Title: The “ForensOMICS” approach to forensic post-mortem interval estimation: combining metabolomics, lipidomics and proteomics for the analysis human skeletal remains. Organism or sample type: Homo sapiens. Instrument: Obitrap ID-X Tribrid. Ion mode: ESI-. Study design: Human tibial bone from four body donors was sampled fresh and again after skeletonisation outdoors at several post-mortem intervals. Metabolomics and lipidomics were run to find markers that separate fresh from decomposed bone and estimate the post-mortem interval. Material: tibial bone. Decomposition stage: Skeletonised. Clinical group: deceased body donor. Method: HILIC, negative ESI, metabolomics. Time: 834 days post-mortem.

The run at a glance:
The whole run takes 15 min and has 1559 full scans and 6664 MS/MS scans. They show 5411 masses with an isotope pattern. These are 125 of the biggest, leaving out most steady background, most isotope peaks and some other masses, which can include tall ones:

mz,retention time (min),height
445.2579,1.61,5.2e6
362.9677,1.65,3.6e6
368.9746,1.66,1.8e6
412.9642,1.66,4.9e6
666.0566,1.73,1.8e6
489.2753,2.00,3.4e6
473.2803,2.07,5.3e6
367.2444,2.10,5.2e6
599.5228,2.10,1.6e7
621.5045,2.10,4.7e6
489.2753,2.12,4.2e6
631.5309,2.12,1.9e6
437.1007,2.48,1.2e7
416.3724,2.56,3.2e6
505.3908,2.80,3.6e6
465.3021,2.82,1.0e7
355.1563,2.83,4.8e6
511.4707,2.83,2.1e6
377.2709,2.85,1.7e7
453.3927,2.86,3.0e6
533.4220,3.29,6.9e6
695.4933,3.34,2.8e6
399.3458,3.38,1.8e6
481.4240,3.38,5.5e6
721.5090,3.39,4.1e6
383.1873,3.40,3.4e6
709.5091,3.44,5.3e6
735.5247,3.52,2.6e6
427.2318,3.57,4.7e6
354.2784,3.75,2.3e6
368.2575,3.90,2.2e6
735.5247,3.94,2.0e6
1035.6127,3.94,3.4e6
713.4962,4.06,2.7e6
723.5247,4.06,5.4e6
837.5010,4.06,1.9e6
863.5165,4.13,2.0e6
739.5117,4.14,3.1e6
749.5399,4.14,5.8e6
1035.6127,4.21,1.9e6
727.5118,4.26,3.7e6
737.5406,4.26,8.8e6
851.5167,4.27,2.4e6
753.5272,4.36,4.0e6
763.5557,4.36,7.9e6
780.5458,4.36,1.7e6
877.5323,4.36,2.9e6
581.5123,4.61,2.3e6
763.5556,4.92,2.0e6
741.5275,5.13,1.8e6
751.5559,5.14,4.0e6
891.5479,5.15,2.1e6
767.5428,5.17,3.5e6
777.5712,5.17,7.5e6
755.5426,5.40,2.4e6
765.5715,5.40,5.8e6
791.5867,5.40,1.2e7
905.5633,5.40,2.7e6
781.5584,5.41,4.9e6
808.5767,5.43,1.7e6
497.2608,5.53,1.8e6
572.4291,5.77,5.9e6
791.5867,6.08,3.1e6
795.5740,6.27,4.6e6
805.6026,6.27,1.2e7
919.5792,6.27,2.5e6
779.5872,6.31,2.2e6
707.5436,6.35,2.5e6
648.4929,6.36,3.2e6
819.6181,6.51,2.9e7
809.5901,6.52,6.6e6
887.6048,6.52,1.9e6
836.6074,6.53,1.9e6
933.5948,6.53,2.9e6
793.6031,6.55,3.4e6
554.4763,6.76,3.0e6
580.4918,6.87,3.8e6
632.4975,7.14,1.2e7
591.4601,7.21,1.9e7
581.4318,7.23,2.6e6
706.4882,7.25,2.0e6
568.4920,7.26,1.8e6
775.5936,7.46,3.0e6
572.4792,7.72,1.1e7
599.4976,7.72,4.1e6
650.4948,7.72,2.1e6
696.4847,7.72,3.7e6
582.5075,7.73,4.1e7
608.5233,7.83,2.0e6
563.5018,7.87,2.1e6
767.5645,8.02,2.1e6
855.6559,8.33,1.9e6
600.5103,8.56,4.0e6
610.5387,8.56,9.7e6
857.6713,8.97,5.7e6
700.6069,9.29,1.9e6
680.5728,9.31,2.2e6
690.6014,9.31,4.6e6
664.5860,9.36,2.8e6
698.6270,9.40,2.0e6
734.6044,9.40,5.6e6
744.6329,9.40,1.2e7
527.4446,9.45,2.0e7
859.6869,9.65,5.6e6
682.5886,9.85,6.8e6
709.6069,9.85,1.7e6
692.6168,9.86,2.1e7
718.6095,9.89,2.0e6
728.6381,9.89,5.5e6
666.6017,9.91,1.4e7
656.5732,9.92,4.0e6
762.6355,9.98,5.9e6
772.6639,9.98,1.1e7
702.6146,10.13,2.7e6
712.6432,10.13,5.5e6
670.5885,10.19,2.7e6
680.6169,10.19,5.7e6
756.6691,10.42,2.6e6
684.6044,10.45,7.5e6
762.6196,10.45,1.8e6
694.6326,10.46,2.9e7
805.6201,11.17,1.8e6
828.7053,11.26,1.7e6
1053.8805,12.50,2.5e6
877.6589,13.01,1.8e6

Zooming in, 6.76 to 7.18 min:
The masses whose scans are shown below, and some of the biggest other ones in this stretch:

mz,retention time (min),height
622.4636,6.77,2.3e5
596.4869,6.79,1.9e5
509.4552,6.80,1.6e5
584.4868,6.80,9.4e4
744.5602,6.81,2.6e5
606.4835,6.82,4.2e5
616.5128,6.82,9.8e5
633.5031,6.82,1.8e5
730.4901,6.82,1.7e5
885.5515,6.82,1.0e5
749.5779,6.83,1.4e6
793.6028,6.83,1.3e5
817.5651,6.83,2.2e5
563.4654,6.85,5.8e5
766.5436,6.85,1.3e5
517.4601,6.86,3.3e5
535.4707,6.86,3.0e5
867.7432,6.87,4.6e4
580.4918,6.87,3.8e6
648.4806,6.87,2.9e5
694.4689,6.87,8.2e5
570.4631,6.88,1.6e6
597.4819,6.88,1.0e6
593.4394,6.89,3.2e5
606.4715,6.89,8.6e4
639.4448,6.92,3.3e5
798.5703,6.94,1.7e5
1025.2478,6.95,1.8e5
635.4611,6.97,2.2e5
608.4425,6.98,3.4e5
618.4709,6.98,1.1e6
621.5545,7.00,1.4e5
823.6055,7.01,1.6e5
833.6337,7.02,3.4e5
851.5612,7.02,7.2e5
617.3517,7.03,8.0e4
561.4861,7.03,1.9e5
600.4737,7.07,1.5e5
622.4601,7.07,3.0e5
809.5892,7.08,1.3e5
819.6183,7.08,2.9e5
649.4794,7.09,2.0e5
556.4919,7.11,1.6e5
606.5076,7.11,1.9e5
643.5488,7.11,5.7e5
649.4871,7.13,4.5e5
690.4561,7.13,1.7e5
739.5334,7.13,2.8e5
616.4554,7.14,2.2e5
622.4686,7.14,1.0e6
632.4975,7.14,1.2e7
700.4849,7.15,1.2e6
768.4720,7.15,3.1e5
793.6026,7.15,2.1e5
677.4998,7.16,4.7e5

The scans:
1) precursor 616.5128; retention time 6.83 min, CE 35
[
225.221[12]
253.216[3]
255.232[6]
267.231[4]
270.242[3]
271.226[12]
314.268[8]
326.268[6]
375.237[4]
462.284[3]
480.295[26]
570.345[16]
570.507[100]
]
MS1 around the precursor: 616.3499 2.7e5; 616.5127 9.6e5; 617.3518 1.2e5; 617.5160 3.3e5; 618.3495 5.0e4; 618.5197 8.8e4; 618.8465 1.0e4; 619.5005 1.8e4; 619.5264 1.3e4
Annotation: Ion formula C35H70NO7-; adduct and structure open.
Assigned peaks: 570.507 = C34H68NO5- loss of CH2O2; 375.237 = C19H35O7-; 326.268 = C19H36NO3-; 314.268 = C18H36NO3-; 271.226 = C16H31O3-; 267.231 = C17H31O2-; 255.232 = C16H31O2-; 225.221 = C15H29O-

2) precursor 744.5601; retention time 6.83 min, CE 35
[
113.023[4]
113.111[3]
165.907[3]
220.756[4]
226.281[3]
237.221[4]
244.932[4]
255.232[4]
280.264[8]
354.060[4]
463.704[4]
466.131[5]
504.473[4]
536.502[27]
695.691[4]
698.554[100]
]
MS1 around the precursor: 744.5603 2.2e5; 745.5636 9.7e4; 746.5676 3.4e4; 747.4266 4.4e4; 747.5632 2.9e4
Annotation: Ion formula C41H78NO10-; adduct and structure open.
Assigned peaks: 698.554 = C40H76NO8- loss of CH2O2; 536.502 = C34H66NO3-; 280.264 = C18H34NO-; 113.023 = C5H5O3-

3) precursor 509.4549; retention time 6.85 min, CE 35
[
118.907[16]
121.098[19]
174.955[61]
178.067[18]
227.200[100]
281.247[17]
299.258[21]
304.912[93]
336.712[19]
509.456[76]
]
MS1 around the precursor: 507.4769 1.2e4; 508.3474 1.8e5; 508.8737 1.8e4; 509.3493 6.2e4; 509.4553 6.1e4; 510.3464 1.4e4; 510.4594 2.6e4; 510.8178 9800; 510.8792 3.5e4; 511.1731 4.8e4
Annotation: Likely formula C32H62O4 ([M-H]-, ion C32H61O4-). Some main peaks are unassigned, so the spectrum may be mixed. The spectrum may be mixed.

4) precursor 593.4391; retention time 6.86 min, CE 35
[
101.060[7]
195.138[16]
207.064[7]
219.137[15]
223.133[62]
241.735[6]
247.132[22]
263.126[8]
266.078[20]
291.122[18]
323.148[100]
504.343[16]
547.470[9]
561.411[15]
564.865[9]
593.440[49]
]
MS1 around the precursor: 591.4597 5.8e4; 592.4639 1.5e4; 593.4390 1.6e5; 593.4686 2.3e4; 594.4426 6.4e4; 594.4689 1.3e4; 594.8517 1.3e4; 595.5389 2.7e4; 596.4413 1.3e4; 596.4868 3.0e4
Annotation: Likely formula C35H62O7 ([M-H]-, ion C35H61O7-).
Assigned peaks: 593.440 = C35H61O7- (precursor); 561.411 = C34H57O6- loss of CH4O; 323.148 = C17H23O6-; 291.122 = C16H19O5-; 263.126 = C15H19O4-; 247.132 = C15H19O3-; 223.133 = C13H19O3-; 219.137 = C14H19O2-; 207.064 = C11H11O4-; 195.138 = C12H19O2-; 101.060 = C5H9O2-

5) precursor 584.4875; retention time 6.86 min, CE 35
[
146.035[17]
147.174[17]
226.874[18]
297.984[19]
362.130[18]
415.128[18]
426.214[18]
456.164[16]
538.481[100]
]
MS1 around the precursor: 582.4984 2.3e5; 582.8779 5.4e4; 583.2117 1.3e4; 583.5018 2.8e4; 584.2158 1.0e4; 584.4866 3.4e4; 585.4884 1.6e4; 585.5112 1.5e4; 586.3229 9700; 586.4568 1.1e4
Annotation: Ion formula probably C34H66NO6-. Some main peaks are unassigned, so the spectrum may be mixed.

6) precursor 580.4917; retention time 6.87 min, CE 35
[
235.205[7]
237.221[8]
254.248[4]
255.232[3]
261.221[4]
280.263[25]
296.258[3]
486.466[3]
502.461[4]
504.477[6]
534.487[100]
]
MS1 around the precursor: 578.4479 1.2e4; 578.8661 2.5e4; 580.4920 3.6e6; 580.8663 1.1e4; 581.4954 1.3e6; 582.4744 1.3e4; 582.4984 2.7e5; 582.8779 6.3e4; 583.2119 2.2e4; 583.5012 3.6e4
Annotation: Ion formula C35H66NO5-; adduct and structure open. Class: Fatty Acyls.
Assigned peaks: 534.487 = C34H64NO3- loss of CH2O2; 504.477 = C33H62NO2- loss of C2H4O3; 280.263 = C18H34NO-; 254.248 = C16H32NO-; 237.221 = C16H29O-; 235.205 = C16H27O-

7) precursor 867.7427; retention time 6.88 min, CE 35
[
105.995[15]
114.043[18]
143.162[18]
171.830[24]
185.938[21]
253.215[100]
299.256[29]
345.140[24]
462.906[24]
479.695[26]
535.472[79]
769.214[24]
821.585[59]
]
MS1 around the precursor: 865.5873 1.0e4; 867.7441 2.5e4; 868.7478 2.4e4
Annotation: Ion formula probably C56H99O6-.

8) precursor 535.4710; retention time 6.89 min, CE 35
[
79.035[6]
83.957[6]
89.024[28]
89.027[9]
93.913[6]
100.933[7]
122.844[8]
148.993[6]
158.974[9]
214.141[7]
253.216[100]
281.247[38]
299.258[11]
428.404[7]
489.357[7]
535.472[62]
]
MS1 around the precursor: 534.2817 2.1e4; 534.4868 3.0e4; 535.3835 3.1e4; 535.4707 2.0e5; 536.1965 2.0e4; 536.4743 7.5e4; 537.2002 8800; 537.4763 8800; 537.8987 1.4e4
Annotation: Ion formula C34H63O4-; adduct and structure open. Class: Fatty Acyls.
Assigned peaks: 535.472 = C34H63O4- (precursor); 299.258 = C18H35O3-; 281.247 = C18H33O2-; 253.216 = C16H29O2-; 89.024 = C3H5O3-

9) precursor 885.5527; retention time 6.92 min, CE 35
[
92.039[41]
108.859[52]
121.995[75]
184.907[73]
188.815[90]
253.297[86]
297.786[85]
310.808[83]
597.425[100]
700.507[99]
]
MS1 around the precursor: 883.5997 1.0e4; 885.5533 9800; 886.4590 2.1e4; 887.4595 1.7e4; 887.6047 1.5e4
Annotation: Ion formula probably C47H82O13P-. A better scan would help confirm this. Some main peaks are unassigned, so the spectrum may be mixed.

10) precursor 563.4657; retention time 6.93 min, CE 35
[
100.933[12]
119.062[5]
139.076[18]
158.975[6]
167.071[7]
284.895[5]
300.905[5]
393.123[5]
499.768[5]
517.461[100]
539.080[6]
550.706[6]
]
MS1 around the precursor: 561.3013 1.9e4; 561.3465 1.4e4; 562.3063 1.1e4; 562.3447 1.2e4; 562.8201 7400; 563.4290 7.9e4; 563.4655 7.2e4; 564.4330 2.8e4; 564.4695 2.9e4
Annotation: Losses from the precursor: CH2O2 to 517.461. Ranked ion formulas (unconfirmed): C35H63O5-, score 0.67; C30H63N2O7-, score 0.23. Assuming C35H63O5-: assigned product ions: 517.461 C34H61O3-, 167.071 C9H11O3-, 139.076 C8H11O2-. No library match. The spectrum may be mixed.

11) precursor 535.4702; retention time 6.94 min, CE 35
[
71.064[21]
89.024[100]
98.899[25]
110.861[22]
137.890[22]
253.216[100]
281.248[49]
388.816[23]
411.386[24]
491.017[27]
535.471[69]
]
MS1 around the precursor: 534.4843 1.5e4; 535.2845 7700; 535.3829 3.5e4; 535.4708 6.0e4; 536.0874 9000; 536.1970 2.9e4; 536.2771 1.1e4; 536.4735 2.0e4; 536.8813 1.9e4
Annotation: Ion formula probably C34H63O4-.
Assigned peaks: 535.471 = C34H63O4- (precursor); 411.386 = C26H51O3-; 281.248 = C18H33O2-; 253.216 = C16H29O2-; 89.024 = C3H5O3-
Possible structures for C34H64O4 [M-H]- (probability): 0.10 3-[(Z)-hexadec-9-enoyl]oxyoctadecanoic acid, CCCCCCC=CCCCCCCCC(=O)OC(CCCCCCCCCCCCCCC)CC(=O)O; 0.04 3-[(Z)-octadec-9-enoyl]oxyhexadecanoic acid, CCCCCCCCC=CCCCCCCCC(=O)OC(CCCCCCCCCCCCC)CC(=O)O; 0.04 4-[(Z)-hexadec-9-enoyl]oxyoctadecanoic acid, CCCCCCC=CCCCCCCCC(=O)OC(CCCCCCCCCCCCCC)CCC(=O)O; 0.04 4-[(Z)-octadec-9-enoyl]oxyhexadecanoic acid, CCCCCCCCC=CCCCCCCCC(=O)OC(CCCCCCCCCCCC)CCC(=O)O; 0.78 none of these

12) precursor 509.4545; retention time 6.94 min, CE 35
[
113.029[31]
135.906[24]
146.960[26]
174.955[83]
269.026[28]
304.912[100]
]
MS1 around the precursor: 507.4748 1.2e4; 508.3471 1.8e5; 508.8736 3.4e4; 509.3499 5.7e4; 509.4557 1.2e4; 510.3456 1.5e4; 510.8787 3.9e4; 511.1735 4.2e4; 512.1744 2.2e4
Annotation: Ion formula C32H61O4-; adduct and structure open. A better scan would help confirm this. Some main peaks are unassigned, so the spectrum may be mixed. The spectrum may be mixed.

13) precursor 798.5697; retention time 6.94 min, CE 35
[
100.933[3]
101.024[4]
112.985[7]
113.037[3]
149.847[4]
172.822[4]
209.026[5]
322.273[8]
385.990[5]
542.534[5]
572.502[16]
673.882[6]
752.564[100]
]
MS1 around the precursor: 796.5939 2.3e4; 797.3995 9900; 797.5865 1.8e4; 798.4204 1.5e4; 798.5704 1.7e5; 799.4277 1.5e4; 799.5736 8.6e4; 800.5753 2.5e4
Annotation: Ion formula C44H80NO11-; adduct and structure open.
Assigned peaks: 752.564 = C43H78NO9- loss of CH2O2; 572.502 = C37H66NO3-; 542.534 = C37H68NO-; 322.273 = C20H36NO2-

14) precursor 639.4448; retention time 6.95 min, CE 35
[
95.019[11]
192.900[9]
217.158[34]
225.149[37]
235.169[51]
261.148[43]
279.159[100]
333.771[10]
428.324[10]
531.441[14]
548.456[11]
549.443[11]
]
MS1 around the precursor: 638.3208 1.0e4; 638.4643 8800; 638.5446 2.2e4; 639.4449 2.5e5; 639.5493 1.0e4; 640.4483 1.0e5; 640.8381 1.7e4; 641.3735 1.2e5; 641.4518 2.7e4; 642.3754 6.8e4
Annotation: Ion formula probably C36H63O9-.
Assigned peaks: 531.441 = C34H59O4-; 279.159 = C16H23O4-; 261.148 = C16H21O3-; 235.169 = C15H23O2-; 225.149 = C13H21O3-; 217.158 = C15H21O-

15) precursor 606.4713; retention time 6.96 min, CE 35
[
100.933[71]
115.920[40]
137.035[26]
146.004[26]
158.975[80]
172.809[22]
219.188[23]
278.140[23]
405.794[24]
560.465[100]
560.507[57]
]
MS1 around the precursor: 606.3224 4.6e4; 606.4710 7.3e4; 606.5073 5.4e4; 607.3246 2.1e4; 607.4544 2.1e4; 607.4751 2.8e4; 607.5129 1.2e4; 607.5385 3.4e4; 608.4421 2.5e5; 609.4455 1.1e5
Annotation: Ion formula C36H64NO6-; adduct and structure open. A better scan would help confirm this. Some main peaks are unassigned, so the spectrum may be mixed. The spectrum may be mixed.

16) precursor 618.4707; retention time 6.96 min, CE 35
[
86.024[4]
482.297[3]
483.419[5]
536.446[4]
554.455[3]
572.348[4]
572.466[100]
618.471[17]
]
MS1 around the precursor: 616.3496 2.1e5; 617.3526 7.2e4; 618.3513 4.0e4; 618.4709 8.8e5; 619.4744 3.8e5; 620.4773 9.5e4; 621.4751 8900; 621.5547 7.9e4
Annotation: Ion formula C37H64NO6-; adduct and structure open.
Assigned peaks: 618.471 = C37H64NO6- (precursor); 572.466 = C36H62NO4- loss of CH2O2; 483.419 = C33H55O2-

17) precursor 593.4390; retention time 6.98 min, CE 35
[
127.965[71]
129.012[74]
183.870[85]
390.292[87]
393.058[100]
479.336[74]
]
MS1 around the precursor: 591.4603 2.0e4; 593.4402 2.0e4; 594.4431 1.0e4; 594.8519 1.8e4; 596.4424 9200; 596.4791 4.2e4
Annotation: Ion formula probably C35H61O7-. Another ion of the same compound would help confirm this. Some main peaks are unassigned, so the spectrum may be mixed.

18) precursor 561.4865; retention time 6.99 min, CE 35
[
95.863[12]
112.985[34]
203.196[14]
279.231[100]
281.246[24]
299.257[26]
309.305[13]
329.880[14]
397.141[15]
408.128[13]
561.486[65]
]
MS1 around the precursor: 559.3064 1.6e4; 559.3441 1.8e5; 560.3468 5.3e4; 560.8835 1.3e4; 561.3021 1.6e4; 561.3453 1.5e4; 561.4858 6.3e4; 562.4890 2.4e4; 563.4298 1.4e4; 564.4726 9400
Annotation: Ion formula C36H65O4-; adduct and structure open. A better scan would help confirm this.
Assigned peaks: 561.486 = C36H65O4- (precursor); 299.257 = C18H35O3-; 281.246 = C18H33O2-; 279.231 = C18H31O2-

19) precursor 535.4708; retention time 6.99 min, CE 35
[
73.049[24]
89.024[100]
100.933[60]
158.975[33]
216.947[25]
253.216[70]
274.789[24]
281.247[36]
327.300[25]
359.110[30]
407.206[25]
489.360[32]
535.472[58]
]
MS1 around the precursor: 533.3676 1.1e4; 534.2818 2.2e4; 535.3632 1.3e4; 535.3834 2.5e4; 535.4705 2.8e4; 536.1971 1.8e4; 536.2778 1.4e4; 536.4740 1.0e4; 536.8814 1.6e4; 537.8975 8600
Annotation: Ion formula probably C34H63O4-. A better scan would help confirm this. The spectrum may be mixed.

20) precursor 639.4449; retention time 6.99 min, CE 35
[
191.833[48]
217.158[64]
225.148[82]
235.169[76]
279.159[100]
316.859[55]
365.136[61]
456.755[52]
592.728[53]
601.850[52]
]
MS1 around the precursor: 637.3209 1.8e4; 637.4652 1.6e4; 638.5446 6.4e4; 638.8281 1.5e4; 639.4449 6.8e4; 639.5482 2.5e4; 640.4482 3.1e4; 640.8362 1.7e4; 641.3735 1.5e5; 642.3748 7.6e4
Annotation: Ion formula probably C36H63O9-. Another ion of the same compound would help confirm this.
Assigned peaks: 279.159 = C16H23O4-; 235.169 = C15H23O2-; 225.148 = C13H21O3-; 217.158 = C15H21O-

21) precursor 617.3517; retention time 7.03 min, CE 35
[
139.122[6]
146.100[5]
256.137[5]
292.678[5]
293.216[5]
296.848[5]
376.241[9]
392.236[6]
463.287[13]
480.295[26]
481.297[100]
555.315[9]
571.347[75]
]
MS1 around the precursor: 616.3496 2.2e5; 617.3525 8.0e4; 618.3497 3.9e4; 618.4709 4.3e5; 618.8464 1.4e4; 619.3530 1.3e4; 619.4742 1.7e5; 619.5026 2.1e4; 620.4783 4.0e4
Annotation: Losses from the precursor: CH2O2 to 571.347. No formula scored well. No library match.

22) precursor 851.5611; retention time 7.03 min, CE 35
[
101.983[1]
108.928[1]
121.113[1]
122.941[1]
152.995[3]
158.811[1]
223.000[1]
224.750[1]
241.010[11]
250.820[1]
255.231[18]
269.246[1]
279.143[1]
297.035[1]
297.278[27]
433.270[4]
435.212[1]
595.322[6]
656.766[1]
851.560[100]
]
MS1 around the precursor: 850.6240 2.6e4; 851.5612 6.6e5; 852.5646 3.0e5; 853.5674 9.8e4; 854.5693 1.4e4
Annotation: phosphatidylinositol; PI 16:0_19:0; C44H85O13P; [M-H]-.
Assigned peaks: 851.560 = C44H84O13P- (precursor); 595.322 = C28H52O11P-; 297.278 = C19H37O2-; 279.143 = C12H23O7-; 269.246 = C17H33O2-; 255.231 = C16H31O2-; 241.010 = C6H10O8P-; 223.000 = C6H8O7P-; 152.995 = C3H6O5P-

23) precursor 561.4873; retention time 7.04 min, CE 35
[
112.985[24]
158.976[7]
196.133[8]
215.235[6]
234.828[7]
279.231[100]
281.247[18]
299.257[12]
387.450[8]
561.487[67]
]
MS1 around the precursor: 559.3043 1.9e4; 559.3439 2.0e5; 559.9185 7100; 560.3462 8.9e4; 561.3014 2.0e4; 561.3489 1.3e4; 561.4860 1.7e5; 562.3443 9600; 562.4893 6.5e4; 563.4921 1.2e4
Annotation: Likely formula C36H66O4 ([M-H]-, ion C36H65O4-). A better scan would help confirm this.
Assigned peaks: 561.487 = C36H65O4- (precursor); 299.257 = C18H35O3-; 281.247 = C18H33O2-; 279.231 = C18H31O2-
Possible structures for C36H66O4 [M-H]- (probability): 0.13 12-[(9Z,12Z)-octadeca-9,12-dienoyl]oxyoctadecanoic acid, CCCCCC=CCC=CCCCCCCCC(=O)OC(CCCCCC)CCCCCCCCCCC(=O)O; 0.10 17-[(9Z,12Z)-octadeca-9,12-dienoyl]oxyoctadecanoic acid, CCCCCC=CCC=CCCCCCCCC(=O)OC(C)CCCCCCCCCCCCCCCC(=O)O; 0.07 13-[(9Z,12Z)-octadeca-9,12-dienoyl]oxyoctadecanoic acid, CCCCCC=CCC=CCCCCCCCC(=O)OC(CCCCC)CCCCCCCCCCCC(=O)O; 0.06 11-[(9Z,12Z)-octadeca-9,12-dienoyl]oxyoctadecanoic acid, CCCCCC=CCC=CCCCCCCCC(=O)OC(CCCCCCC)CCCCCCCCCC(=O)O; 0.06 6-[(9Z,12Z)-octadeca-9,12-dienoyl]oxyoctadecanoic acid, CCCCCC=CCC=CCCCCCCCC(=O)OC(CCCCCCCCCCCC)CCCCC(=O)O; 0.58 none of these

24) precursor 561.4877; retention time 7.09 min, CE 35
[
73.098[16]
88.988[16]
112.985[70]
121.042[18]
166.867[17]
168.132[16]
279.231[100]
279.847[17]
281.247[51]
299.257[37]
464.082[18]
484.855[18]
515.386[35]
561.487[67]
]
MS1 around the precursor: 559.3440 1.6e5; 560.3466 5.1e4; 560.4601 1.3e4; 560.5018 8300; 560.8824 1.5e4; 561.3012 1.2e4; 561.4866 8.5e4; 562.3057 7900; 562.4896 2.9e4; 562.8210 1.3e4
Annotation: Ion formula C36H65O4-; adduct and structure open.

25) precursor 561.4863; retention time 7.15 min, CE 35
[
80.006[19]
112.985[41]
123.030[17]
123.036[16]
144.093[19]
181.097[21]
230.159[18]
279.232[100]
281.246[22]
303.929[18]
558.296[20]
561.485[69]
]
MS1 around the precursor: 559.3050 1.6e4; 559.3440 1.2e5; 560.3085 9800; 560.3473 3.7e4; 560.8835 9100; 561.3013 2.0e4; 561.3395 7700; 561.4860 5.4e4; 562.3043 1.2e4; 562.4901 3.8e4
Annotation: Ion formula probably C36H65O4-.

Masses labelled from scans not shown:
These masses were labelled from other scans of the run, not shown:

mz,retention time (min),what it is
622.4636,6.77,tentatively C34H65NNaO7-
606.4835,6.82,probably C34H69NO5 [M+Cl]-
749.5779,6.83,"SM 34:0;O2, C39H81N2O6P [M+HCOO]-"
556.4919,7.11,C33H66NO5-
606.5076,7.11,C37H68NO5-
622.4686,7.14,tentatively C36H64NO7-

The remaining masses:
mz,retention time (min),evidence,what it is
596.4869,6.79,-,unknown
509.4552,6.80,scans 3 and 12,probably C32H62O4 [M-H]- (the spectrum may be mixed)
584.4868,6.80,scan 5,tentatively C34H66NO6- (the spectrum may be mixed)
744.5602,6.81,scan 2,C41H78NO10-
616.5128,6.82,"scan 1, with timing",probably [M+HCOO]- of the molecule that gives 606.4835 (C34H69NO5)
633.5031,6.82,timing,probably [M+NO3]- of the molecule that gives 606.4835 (C34H69NO5)
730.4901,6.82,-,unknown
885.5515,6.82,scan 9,tentatively C47H82O13P- (the spectrum may be mixed)
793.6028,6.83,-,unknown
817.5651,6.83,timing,probably [M+HCOO+HCOONa]- of the molecule that gives 749.5779 (SM 34:0;O2)
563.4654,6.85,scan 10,unknown
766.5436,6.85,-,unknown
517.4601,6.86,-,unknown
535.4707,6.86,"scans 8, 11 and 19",C34H63O4-
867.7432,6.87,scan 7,tentatively C56H99O6-
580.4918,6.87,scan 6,"C35H66NO5-, which with 570.4631, 597.4819 and 648.4806 fits [M+HCOO]- of C34H65NO3"
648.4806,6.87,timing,probably [M+HCOO+HCOONa]- of the molecule that gives 580.4918 (C34H65NO3)
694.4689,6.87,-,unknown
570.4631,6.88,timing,probably [M+Cl]- of the molecule that gives 580.4918 (C34H65NO3)
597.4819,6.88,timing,probably [M+NO3]- of the molecule that gives 580.4918 (C34H65NO3)
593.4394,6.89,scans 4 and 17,probably C35H62O7 [M-H]-
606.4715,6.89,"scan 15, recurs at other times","probably C36H64NO6- (the spectrum may be mixed) (perhaps background, or a peak's tail)"
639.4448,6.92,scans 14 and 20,tentatively C36H63O9-
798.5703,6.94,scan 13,C44H80NO11-
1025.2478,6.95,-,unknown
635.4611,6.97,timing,probably [M+NO3]- of the molecule that gives 618.4709 (C36H63NO4)
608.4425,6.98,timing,probably [M+Cl]- of the molecule that gives 618.4709 (C36H63NO4)
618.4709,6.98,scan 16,"C37H64NO6-, which with 608.4425 and 635.4611 fits [M+HCOO]- of C36H63NO4"
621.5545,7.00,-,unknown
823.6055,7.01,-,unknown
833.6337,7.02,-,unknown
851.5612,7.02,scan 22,"PI 16:0_19:0, C44H85O13P [M-H]-"
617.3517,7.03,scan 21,unknown
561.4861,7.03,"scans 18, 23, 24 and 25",probably C36H66O4 [M-H]-
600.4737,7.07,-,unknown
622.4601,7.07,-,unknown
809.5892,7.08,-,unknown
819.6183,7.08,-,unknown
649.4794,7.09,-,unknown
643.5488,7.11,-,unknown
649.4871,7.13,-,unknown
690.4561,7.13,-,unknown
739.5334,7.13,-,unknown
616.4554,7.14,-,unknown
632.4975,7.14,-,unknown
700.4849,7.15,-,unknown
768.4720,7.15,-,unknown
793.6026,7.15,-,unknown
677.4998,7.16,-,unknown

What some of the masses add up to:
- At 6.82 min, 3 masses probably come from one molecule, C34H69NO5: 606.4835 [M+Cl]-, 616.5128 [M+HCOO]- and 633.5031 [M+NO3]-.
- At 6.83 min, 2 masses probably come from one molecule, SM 34:0;O2 (C39H81N2O6P): 749.5779 [M+HCOO]- and 817.5651 [M+HCOO+HCOONa]-.
- At 6.87 min, 4 masses probably come from one molecule, C34H65NO3: 580.4918 [M+HCOO]-, 570.4631 [M+Cl]-, 597.4819 [M+NO3]- and 648.4806 [M+HCOO+HCOONa]-.
- At 6.98 min, 3 masses probably come from one molecule, C36H63NO4: 618.4709 [M+HCOO]-, 608.4425 [M+Cl]- and 635.4611 [M+NO3]-.